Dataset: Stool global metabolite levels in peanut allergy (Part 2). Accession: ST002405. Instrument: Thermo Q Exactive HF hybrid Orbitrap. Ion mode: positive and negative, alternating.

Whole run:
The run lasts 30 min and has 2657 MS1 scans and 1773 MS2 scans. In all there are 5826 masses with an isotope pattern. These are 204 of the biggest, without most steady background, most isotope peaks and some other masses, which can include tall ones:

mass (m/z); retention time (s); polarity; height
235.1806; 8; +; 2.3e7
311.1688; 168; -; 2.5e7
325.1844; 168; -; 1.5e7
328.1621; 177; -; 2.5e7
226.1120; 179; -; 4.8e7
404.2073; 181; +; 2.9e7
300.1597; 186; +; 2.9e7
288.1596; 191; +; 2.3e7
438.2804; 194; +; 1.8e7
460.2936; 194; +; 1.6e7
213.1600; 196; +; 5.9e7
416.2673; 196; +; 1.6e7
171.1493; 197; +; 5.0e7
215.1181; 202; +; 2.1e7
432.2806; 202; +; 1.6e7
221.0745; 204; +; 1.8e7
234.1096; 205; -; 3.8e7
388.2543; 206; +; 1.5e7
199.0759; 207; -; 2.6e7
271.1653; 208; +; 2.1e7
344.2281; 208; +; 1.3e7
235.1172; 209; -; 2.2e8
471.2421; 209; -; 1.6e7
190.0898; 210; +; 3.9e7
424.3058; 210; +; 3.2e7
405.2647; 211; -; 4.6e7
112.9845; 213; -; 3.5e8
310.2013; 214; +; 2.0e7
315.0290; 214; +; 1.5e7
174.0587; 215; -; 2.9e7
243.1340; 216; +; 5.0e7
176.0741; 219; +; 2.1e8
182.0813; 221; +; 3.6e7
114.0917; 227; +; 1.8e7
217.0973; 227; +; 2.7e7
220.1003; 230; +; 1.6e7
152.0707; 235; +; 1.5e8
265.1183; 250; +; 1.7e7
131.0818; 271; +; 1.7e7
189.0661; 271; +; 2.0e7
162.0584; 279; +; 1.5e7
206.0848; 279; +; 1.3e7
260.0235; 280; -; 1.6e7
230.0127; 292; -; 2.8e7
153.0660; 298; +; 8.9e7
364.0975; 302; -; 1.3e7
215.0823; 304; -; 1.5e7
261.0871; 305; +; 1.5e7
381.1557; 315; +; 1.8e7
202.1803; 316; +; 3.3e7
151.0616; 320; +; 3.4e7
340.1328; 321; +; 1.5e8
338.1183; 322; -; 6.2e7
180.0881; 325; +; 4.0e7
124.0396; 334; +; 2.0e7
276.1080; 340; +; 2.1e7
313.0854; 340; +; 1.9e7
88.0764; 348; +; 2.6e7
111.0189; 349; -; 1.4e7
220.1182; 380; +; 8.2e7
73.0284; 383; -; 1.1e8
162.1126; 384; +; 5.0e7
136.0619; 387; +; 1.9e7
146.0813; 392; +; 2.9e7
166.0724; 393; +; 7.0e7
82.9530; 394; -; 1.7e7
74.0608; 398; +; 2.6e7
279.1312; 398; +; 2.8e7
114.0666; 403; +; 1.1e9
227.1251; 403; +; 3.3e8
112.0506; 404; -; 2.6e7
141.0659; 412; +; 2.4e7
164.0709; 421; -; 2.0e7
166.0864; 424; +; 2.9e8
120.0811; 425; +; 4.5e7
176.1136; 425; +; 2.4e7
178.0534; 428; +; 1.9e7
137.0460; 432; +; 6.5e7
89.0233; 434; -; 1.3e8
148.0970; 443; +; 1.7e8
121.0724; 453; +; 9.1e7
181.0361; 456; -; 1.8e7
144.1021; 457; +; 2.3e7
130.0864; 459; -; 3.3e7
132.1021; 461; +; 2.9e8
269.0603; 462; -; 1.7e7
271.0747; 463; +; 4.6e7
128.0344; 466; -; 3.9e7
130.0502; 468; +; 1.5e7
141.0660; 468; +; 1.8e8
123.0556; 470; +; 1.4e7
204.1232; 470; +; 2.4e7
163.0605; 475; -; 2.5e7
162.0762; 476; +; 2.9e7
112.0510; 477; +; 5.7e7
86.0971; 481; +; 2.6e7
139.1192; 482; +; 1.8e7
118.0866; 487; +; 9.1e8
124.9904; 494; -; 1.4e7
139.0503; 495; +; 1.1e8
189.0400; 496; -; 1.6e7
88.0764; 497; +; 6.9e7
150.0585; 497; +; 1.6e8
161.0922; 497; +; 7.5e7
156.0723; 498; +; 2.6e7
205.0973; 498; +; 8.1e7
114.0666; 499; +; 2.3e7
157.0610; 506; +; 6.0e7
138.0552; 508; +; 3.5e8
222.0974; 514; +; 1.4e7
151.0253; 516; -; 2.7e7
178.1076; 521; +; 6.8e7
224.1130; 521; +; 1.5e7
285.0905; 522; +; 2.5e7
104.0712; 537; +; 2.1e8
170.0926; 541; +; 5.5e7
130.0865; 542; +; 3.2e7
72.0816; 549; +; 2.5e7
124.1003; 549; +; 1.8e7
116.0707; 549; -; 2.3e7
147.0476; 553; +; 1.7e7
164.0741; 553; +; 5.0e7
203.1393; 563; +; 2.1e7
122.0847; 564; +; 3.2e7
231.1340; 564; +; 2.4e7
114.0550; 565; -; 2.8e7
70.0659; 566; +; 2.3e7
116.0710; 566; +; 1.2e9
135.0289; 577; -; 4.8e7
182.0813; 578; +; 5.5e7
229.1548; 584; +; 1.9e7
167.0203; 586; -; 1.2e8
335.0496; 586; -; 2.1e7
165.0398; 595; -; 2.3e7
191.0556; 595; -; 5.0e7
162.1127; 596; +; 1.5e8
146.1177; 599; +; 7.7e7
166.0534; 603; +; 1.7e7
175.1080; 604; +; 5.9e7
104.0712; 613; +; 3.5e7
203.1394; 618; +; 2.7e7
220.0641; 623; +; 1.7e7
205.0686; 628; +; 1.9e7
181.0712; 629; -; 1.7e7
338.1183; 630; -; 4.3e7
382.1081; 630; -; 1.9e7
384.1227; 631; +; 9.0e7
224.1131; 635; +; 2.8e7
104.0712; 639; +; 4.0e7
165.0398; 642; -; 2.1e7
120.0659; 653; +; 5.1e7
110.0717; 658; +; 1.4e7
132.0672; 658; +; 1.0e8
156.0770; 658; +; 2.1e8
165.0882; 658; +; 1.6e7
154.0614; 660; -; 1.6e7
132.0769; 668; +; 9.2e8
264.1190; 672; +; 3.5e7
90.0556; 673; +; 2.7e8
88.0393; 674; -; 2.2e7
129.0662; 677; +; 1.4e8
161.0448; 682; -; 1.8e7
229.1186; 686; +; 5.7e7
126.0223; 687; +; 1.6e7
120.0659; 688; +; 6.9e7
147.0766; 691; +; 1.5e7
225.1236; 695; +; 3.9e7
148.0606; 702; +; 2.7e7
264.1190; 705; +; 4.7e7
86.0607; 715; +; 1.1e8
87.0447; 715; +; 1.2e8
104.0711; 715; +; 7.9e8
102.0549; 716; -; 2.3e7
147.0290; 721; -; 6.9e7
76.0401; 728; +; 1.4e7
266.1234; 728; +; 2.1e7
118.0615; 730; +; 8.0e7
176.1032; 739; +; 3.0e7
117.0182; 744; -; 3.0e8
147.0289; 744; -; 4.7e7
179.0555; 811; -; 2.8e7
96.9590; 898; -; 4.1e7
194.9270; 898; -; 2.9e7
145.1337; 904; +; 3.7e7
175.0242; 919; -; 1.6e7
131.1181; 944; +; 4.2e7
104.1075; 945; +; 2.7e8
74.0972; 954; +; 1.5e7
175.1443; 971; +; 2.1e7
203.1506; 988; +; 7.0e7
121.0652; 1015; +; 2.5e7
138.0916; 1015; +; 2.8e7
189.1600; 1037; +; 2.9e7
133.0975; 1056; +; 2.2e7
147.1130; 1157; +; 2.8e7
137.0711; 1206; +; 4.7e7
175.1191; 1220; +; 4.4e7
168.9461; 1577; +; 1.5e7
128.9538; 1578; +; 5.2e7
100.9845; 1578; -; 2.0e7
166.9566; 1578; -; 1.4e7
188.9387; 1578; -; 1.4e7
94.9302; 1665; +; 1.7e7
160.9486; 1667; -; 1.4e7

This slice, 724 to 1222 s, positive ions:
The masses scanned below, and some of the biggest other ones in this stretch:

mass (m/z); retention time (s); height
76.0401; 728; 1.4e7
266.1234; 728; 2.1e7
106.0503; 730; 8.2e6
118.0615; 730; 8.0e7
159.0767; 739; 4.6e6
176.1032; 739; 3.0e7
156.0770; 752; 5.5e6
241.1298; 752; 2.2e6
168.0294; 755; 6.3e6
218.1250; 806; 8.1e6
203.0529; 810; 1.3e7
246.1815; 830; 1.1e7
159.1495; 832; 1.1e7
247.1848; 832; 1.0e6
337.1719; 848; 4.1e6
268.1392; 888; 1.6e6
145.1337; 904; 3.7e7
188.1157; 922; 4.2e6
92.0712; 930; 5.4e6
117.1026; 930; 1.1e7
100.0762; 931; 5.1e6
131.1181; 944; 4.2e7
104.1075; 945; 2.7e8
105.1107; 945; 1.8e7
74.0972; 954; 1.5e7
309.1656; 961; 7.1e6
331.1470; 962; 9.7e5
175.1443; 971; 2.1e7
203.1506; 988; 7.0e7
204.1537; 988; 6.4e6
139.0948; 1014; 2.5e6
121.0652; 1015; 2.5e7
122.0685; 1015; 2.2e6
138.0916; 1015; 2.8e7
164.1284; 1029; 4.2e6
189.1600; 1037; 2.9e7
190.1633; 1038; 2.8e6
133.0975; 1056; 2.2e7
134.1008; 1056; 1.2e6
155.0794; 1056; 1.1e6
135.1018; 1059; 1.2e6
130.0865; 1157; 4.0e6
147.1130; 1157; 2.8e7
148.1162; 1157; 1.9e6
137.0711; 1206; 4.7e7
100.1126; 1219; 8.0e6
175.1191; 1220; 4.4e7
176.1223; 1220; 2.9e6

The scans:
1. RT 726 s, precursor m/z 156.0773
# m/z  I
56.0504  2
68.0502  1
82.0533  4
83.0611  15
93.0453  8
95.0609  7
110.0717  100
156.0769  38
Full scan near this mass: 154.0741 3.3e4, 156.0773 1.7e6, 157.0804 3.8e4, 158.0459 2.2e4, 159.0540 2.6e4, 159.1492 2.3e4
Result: C6H9N3O2, seen as [M+H]+. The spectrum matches histidine, NC(Cc1cnc[nH]1)C(=O)O (MSI level 2).
Assigned peaks:
  m/z 156.0769 C6H10N3O2+ precursor
  m/z 110.0717 C5H8N3+ histidine immonium
  m/z 95.0609 C5H7N2+ (CH3NO2 lost)
  m/z 93.0453 C5H5N2+ (CH5NO2 lost)
  m/z 83.0611 C4H7N2+ from *Cc1cnc[nH]1
  m/z 68.0502 C4H6N+ (C2H4N2O2 lost)
  m/z 56.0504 C3H6N+

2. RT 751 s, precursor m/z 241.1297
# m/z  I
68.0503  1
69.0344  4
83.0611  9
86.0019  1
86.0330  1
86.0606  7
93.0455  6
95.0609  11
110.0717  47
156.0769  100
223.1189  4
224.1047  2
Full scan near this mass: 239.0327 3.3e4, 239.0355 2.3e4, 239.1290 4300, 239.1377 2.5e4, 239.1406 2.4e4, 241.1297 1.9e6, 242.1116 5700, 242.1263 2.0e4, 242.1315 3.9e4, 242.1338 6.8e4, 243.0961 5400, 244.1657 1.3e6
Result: Best structure, with high confidence: Homocarnosine, NCCCC(=O)NC(Cc1cnc[nH]1)C(=O)O (C10H16N4O3, [M+H]+). Estimated probability 0.96.
Candidates for C10H16N4O3 [M+H]+, with the chance of each:
  Homocarnosine, NCCCC(=O)NC(Cc1cnc[nH]1)C(=O)O, p=0.96
  none of these, p=0.04
Assigned peaks:
  m/z 223.1189 C10H15N4O2+ (H2O lost)
  m/z 156.0769 C6H10N3O2+ from *NC(Cc1cnc[nH]1)C(=O)O
  m/z 110.0717 C5H8N3+ histidine immonium
  m/z 95.0609 C5H7N2+
  m/z 93.0455 C5H5N2+
  m/z 86.0606 C4H8NO+ from *C(=O)CCCN
  m/z 83.0611 C4H7N2+ from *Cc1cnc[nH]1

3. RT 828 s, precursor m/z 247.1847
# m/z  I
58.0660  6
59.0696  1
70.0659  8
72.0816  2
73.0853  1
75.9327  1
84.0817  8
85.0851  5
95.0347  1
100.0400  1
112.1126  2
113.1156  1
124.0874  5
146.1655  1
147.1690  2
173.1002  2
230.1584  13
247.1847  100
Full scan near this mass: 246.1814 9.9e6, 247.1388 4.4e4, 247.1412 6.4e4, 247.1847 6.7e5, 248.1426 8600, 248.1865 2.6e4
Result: Ion formula C11H24N3O3+; adduct and structure open. The selected precursor is its M+1 isotope peak. Estimated probability 0.90.

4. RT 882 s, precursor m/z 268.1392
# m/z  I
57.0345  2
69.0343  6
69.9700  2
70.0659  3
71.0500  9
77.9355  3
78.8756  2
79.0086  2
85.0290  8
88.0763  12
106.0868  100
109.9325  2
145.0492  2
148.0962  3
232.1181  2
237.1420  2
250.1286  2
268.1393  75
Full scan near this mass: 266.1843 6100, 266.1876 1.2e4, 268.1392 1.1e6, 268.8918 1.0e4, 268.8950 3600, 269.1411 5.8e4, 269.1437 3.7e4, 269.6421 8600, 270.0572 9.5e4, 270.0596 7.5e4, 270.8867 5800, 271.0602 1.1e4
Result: Ion C10H22NO7+, likely [M+H]+ of C10H21NO7; structure open. Estimated probability 0.98.
Assigned peaks:
  m/z 268.1393 C10H22NO7+ precursor
  m/z 106.0868 C4H12NO2+
  m/z 88.0763 C4H10NO+
  m/z 85.0290 C4H5O2+
  m/z 71.0500 C4H7O+
  m/z 69.0343 C4H5O+

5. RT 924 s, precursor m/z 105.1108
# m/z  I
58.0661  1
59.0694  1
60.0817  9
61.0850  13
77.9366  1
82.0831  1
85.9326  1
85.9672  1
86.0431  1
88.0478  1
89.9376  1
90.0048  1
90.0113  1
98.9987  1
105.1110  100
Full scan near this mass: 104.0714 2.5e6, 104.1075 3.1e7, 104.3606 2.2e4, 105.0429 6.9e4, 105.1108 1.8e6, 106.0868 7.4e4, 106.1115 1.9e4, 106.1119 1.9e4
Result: No formula scored well. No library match.

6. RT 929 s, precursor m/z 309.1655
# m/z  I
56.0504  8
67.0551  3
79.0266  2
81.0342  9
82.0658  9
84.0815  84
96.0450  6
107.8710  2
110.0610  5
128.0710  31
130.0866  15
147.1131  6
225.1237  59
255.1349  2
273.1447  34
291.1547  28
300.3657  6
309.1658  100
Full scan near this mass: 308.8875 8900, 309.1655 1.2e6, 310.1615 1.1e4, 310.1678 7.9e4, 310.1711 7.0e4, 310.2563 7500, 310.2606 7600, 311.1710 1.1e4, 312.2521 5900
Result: Tentative: fructosyl-lysine (C12H24N2O7, [M+H]+), NC(CCCCNCC(=O)C(O)C(O)C(O)CO)C(=O)O, or a close isomer.
Assigned peaks:
  m/z 309.1658 C12H25N2O7+ precursor
  m/z 291.1547 C12H23N2O6+ (H2O lost)
  m/z 273.1447 C12H21N2O5+ (2 H2O lost)
  m/z 255.1349 C12H19N2O4+ (3 H2O lost)
  m/z 225.1237 C11H17N2O3+
  m/z 147.1131 C6H15N2O2+
  m/z 130.0866 C6H12NO2+
  m/z 128.0710 C6H10NO2+
  m/z 110.0610 C6H8NO+
  m/z 96.0450 C5H6NO+
  m/z 84.0815 C5H10N+
  m/z 82.0658 C5H8N+
  m/z 81.0342 C5H5O+

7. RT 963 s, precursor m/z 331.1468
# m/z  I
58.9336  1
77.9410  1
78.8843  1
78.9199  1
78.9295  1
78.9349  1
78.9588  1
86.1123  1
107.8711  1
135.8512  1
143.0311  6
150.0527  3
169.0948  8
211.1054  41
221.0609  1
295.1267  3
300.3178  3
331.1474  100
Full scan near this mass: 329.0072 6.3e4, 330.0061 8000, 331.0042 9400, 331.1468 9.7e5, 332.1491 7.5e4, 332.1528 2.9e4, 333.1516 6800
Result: This mass peaks at the same time as that of scan 6, and together they fit one molecule, C12H24N2O7, as [M+H]+ there and [M+Na]+ here. So this ion is probably C12H24N2NaO7+.
Candidates for C12H24N2O7 [M+Na]+, with the chance of each:
  NC(CCCCNC(C=O)C(O)C(O)C(O)CO)C(=O)O, p=0.42
  NC(CCCCNC1OC(CO)C(O)C(O)C1O)C(=O)O, p=0.04
  Glucoselysine, NC(CCCCNC1C(O)OC(CO)C(O)C1O)C(=O)O, p=0.04
  none of these, p=0.50
Assigned peaks:
  m/z 331.1474 C12H24N2NaO7+ precursor
  m/z 211.1054 C8H16N2NaO3+
  m/z 169.0948 C6H14N2NaO2+
  m/z 150.0527 C6H9NNaO2+

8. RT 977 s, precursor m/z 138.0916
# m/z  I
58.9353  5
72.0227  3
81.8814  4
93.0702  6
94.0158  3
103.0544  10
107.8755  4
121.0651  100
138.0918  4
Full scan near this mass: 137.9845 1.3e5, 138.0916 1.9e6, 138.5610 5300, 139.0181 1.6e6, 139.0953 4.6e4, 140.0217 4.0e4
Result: Ion formula C8H12NO+; adduct and structure open. Estimated probability 1.00.
Assigned peaks:
  m/z 138.0918 C8H12NO+ precursor
  m/z 121.0651 C8H9O+ (NH3 lost)
  m/z 103.0544 C8H7+ (H2O + NH3 lost)
  m/z 93.0702 C7H9+ (CH3NO lost)

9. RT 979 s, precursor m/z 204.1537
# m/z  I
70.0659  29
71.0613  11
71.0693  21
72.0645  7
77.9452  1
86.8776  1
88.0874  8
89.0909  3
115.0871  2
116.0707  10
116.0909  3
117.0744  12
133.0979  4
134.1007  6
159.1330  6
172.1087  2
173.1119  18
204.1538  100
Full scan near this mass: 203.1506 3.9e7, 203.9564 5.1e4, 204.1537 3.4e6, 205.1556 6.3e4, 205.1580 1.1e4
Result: Neutral losses: CH5N to 173.1119, CH3NO to 159.1330. By mass alone: 88.0874 C3H10N3+, 71.0613 C3H7N2+, 70.0659 C4H8N+. Often a marker: 70.0659 (proline immonium); isomers are possible. No formula scored well. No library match.

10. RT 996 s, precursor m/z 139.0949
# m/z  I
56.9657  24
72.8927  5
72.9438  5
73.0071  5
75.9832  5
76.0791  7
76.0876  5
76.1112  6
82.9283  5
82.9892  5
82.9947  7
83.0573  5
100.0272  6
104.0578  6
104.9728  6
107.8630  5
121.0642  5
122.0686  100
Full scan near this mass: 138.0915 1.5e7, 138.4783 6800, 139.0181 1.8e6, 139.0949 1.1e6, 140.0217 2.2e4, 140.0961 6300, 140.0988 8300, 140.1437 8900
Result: Neutral losses: NH3 to 122.0686. By mass alone: 76.0876 C2H10N3+. Formula candidates: C4H12N4Na+, score 0.12. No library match. The spectrum may be mixed.

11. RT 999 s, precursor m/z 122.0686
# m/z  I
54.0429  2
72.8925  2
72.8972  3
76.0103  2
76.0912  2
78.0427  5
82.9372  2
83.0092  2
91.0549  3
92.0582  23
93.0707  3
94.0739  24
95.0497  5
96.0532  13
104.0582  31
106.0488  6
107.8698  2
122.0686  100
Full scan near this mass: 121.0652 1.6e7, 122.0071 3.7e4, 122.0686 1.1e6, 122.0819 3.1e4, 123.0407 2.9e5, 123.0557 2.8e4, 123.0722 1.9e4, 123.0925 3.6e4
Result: Tentative composition C8H9O+. The selected precursor is its M+1 isotope peak.

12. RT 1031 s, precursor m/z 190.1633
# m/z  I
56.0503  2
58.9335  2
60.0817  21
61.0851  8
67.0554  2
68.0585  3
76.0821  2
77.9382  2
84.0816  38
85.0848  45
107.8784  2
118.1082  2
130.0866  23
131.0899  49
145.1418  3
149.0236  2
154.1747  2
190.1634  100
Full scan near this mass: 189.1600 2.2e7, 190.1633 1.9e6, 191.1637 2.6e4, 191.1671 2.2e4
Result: Ion formula C9H21N2O2+; adduct and structure open. The selected precursor is its M+1 isotope peak.

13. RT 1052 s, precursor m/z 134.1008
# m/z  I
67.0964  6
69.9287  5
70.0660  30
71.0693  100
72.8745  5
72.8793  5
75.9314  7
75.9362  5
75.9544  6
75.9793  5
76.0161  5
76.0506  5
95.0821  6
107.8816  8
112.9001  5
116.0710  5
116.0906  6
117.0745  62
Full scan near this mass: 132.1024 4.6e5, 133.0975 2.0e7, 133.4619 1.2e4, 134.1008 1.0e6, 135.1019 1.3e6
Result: Neutral losses: NH3 to 117.0745. No formula scored well. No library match.

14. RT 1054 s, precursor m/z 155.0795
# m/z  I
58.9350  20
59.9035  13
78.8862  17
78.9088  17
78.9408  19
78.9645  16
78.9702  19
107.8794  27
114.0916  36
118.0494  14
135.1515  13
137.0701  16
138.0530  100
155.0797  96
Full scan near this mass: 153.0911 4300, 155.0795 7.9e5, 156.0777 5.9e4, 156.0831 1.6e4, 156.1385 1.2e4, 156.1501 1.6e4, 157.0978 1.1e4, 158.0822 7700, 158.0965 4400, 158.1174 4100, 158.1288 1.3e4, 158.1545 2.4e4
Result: Tentative composition C5H12N2NaO2+. This scan alone may not settle the call.

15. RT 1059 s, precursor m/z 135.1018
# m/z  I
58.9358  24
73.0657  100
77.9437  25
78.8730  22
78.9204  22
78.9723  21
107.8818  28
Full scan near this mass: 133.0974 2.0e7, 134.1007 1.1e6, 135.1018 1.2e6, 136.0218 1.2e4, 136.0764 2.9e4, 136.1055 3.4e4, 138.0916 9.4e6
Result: Ion C6H15O3+, likely [M+H]+ of C6H14O3; structure open. Some main peaks are unassigned, so the spectrum may be mixed.

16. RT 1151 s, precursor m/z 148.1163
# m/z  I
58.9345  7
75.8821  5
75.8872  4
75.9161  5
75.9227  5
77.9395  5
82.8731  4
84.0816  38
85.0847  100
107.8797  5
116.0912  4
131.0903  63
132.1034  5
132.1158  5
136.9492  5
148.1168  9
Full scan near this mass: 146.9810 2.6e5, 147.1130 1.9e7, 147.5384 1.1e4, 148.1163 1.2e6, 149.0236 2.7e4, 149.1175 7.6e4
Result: Neutral losses: NH3 to 131.0903. No formula scored well. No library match.

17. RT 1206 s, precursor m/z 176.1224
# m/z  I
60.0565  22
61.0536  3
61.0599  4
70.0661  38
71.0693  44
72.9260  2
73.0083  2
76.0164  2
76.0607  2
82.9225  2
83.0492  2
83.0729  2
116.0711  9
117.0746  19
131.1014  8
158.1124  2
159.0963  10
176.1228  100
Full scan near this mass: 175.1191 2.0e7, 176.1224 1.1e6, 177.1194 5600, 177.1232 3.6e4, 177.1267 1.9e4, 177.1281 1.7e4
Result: Neutral losses: NH3 to 159.0963, CH3NO to 131.1014. By mass alone: 70.0661 C4H8N+. Often a marker: 70.0661 (proline immonium); isomers are possible. No formula scored well. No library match.

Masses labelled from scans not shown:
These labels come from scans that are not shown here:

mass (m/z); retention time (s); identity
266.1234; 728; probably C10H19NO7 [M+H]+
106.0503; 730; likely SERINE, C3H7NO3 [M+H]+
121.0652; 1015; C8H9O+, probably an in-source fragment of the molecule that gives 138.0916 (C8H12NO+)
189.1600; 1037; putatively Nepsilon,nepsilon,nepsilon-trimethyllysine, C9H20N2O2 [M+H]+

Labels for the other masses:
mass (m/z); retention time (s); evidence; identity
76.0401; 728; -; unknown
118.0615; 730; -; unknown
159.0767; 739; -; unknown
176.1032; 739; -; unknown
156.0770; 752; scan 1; putatively histidine, C6H9N3O2 [M+H]+
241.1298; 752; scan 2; Homocarnosine, C10H16N4O3 [M+H]+
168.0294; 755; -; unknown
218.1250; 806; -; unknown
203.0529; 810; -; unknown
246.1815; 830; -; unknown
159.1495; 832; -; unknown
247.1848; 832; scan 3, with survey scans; probably an isotope peak of 246.1815
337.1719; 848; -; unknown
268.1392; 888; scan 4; probably C10H21NO7 [M+H]+
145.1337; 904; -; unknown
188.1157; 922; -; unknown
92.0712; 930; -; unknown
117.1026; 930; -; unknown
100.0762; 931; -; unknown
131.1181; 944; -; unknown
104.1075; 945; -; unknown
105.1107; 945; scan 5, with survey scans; probably an isotope peak of 104.1075
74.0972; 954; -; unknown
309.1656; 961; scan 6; tentatively fructosyl-lysine or an isomer, C12H24N2O7 [M+H]+
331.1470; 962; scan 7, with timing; probably [M+Na]+ of the molecule that gives 309.1656 (tentatively fructosyl-lysine or an isomer)
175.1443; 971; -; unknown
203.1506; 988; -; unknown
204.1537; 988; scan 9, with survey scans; probably an isotope peak of 203.1506
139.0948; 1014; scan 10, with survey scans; probably an isotope peak of 138.0916
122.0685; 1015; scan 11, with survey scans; probably an isotope peak of 121.0652
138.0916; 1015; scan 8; C8H12NO+
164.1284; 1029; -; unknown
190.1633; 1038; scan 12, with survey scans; probably an isotope peak of 189.1600
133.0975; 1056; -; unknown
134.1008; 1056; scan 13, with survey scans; probably an isotope peak of 133.0975
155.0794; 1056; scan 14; tentatively C5H12N2NaO2+
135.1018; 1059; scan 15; probably C6H14O3 [M+H]+ (the spectrum may be mixed)
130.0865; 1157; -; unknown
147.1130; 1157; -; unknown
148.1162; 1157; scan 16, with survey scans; probably an isotope peak of 147.1130
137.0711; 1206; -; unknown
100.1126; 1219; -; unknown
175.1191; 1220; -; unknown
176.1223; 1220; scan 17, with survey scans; probably an isotope peak of 175.1191

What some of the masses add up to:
- At 961 s, 2 masses probably come from one molecule, tentatively fructosyl-lysine or an isomer (C12H24N2O7): 309.1656 [M+H]+ and 331.1470 [M+Na]+.